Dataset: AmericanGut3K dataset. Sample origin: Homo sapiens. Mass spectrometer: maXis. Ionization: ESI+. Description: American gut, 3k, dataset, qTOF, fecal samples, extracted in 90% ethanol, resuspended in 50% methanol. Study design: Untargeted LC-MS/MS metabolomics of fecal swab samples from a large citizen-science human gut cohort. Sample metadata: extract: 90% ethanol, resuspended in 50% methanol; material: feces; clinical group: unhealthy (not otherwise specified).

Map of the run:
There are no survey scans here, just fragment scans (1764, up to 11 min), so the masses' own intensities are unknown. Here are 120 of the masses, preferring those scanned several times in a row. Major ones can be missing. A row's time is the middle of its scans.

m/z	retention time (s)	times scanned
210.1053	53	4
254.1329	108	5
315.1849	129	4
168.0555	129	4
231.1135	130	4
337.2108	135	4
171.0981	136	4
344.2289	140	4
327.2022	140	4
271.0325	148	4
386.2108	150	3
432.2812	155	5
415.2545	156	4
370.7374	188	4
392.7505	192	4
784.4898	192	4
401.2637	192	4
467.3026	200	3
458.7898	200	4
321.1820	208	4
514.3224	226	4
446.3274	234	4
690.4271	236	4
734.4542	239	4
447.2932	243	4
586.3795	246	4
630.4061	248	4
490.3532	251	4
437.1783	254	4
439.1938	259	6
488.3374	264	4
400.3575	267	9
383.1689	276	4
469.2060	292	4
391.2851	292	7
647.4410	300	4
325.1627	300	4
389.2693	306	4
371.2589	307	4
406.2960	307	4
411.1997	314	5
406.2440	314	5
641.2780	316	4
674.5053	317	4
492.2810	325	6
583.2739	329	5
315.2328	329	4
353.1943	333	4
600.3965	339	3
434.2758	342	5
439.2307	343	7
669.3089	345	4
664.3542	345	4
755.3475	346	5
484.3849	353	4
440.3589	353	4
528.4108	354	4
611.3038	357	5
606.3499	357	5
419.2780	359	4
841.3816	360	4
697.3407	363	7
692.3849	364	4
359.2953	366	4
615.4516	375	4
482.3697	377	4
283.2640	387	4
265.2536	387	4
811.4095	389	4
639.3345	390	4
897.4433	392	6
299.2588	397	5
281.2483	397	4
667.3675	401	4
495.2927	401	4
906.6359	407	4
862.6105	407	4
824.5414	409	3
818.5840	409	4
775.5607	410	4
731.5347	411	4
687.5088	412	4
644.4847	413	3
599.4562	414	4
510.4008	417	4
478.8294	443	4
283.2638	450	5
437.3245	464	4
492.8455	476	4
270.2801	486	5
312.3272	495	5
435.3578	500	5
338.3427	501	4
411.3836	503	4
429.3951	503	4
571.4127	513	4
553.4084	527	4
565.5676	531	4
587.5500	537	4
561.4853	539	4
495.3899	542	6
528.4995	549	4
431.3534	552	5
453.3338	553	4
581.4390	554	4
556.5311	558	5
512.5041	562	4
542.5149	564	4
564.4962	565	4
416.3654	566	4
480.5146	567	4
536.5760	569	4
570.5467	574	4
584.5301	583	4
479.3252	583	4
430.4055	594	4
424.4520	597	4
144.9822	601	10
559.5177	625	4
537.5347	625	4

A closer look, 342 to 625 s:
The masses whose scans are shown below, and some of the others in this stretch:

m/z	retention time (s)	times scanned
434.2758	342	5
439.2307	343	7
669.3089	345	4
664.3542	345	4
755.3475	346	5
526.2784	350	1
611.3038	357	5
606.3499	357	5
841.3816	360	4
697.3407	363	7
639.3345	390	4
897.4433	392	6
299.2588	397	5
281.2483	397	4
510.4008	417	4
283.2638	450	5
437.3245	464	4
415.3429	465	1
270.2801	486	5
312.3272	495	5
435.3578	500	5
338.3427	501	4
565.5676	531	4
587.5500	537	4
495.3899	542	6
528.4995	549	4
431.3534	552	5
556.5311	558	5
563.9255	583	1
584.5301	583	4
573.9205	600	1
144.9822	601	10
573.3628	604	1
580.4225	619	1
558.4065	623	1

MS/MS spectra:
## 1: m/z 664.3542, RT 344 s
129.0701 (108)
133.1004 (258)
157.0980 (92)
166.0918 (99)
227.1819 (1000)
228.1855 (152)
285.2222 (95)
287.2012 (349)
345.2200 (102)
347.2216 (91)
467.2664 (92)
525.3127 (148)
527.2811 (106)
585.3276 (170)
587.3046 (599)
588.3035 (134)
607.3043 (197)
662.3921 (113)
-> Best ion formula, uncertain: C31H54NO14+. This ion alone may not settle the call.
Fragment ions: 588.3035 C28H46NO12+ loss of C3H8O2 | 587.3046 C29H47O12+ loss of C2H7NO2 | 585.3276 C30H49O11+ loss of CH5NO3 | 527.2811 C27H43O10+ | 347.2216 C21H31O4+ | 345.2200 C25H29O+ | 287.2012 C19H27O2+ | 285.2222 C20H29O+ | 129.0701 C10H9+

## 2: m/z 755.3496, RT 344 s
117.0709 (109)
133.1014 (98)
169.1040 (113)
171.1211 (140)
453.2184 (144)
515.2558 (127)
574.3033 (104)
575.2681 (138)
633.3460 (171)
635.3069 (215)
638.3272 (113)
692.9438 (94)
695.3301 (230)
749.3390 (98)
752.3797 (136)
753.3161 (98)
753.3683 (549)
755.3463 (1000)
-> Best ion formula, uncertain: C35H56NaO16+. This ion alone may not settle the call.

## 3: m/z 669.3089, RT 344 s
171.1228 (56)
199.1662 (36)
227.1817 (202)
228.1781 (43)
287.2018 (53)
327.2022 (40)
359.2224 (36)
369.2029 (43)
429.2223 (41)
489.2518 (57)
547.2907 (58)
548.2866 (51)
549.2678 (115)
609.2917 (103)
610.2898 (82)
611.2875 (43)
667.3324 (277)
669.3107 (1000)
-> Best ion formula, uncertain: C31H50NaO14+.

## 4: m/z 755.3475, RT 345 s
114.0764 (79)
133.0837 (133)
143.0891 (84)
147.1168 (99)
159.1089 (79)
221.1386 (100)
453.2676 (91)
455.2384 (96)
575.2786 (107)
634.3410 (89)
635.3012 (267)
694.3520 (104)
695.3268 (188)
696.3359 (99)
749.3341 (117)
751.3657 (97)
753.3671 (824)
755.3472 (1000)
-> Best ion formula, uncertain: C35H56NaO16+. This ion alone may not settle the call.

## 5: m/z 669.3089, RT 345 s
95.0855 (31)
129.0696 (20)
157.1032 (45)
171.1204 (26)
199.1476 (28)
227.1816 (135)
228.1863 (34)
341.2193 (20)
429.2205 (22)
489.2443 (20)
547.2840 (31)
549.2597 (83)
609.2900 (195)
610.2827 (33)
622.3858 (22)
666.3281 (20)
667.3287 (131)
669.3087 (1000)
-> Best ion formula, uncertain: C31H50NaO14+. This scan alone may not settle the call.

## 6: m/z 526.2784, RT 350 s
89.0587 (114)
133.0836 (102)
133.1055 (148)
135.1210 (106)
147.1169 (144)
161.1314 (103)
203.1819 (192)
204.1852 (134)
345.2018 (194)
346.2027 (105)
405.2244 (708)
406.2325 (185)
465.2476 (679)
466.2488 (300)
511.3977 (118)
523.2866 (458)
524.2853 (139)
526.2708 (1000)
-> By mass alone: 161.1314 C12H17+, 147.1169 C11H15+, 89.0587 C4H9O2+. Often a marker: 89.0587 (polyethylene glycol unit); isomers are possible. No confident formula. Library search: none.

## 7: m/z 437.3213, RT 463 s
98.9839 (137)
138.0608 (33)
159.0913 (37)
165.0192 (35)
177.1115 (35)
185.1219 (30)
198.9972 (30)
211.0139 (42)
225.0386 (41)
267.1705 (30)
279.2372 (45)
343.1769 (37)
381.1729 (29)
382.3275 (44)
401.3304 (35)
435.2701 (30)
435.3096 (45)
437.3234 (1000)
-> Best ion formula, uncertain: C24H46NaO5+. This ion alone may not settle the call.

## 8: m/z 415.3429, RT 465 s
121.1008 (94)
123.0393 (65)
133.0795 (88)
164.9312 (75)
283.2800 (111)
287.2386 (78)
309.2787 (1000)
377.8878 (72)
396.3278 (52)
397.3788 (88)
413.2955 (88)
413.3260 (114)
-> [M+H]+ of C24H46O5; probably 2-[2-(2-hydroxyethoxy)ethoxy]ethyl (Z)-octadec-9-enoate, CCCCCCCCC=CCCCCCCCC(=O)OCCOCCOCCO or a near isomer.
Fragment ions: 309.2787 C20H37O2+ | 121.1008 C9H13+

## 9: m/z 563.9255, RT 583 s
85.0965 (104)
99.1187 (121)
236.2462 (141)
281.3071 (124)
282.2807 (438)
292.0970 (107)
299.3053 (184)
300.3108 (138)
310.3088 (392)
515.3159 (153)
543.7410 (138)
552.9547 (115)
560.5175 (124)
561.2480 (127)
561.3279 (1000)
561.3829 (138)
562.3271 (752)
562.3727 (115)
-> No confident formula. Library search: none.

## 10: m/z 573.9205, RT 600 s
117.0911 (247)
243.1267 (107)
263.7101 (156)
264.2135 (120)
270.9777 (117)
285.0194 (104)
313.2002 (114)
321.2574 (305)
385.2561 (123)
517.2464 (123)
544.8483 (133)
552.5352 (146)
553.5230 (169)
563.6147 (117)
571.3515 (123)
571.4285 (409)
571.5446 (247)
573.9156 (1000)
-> By mass alone: 117.0911 C6H13O2+. No confident formula. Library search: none.

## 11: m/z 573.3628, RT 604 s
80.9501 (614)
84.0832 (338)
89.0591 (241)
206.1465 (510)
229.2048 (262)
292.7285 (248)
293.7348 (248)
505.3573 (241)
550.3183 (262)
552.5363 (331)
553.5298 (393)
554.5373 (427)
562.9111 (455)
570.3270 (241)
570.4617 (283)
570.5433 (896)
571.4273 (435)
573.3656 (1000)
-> By mass alone: 89.0591 C4H9O2+. Often a marker: 89.0591 (polyethylene glycol unit); isomers are possible. No confident formula. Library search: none.

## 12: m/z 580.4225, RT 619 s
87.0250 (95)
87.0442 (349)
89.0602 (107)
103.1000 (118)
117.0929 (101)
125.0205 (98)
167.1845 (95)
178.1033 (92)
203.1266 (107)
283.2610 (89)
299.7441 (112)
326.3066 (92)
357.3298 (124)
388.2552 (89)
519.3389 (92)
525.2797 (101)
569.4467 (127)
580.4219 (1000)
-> By mass alone: 89.0602 C4H9O2+, 87.0442 C4H7O2+. Often a marker: 89.0602 (polyethylene glycol unit); isomers are possible. No confident formula. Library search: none.

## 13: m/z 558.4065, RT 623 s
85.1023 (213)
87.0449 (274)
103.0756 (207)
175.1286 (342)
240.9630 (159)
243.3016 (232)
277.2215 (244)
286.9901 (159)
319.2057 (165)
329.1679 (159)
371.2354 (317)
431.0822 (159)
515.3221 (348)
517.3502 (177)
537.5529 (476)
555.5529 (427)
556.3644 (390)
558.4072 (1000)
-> By mass alone: 103.0756 C5H11O2+, 87.0449 C4H7O2+. No confident formula. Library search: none.

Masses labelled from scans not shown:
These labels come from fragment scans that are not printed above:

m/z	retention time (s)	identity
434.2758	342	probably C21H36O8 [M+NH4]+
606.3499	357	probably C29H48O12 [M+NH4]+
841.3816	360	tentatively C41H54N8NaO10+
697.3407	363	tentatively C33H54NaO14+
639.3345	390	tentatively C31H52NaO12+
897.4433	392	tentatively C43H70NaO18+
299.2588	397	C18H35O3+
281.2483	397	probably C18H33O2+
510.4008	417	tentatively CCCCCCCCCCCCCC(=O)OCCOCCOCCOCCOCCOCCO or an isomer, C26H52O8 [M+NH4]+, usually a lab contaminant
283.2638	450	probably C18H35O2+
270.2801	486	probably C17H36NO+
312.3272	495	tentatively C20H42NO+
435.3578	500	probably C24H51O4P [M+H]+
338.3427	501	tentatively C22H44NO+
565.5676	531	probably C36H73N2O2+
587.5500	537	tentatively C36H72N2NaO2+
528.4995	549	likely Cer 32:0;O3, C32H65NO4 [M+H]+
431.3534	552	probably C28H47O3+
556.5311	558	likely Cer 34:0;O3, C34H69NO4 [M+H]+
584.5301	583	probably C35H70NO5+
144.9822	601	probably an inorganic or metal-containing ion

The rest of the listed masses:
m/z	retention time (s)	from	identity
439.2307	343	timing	probably [M+Na]+ of the molecule that gives 434.2758 (C21H36O8)
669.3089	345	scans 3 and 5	tentatively C31H50NaO14+
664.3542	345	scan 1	tentatively C31H54NO14+
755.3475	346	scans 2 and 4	tentatively C35H56NaO16+
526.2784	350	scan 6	unlabelled
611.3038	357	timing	probably [M+Na]+ of the molecule that gives 606.3499 (C29H48O12)
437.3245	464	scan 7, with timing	probably [M+Na]+ of the molecule that gives 415.3429 (C24H46O5), usually a lab contaminant
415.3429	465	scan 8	likely 2-[2-(2-hydroxyethoxy)ethoxy]ethyl (Z)-octadec-9-enoate or an isomer, C24H46O5 [M+H]+, usually a lab contaminant
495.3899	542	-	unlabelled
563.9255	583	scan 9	unlabelled
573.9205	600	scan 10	unlabelled
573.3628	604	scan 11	unlabelled
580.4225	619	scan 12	unlabelled
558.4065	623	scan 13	unlabelled

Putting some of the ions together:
- At 342 s, 2 masses probably come from one molecule, C21H36O8: 434.2758 [M+NH4]+ and 439.2307 [M+Na]+.
- At 357 s, 2 masses probably come from one molecule, C29H48O12: 606.3499 [M+NH4]+ and 611.3038 [M+Na]+.
- At 465 s, 2 masses probably come from one molecule, likely 2-[2-(2-hydroxyethoxy)ethoxy]ethyl (Z)-octadec-9-enoate or an isomer (C24H46O5), usually a lab contaminant: 415.3429 [M+H]+ and 437.3245 [M+Na]+.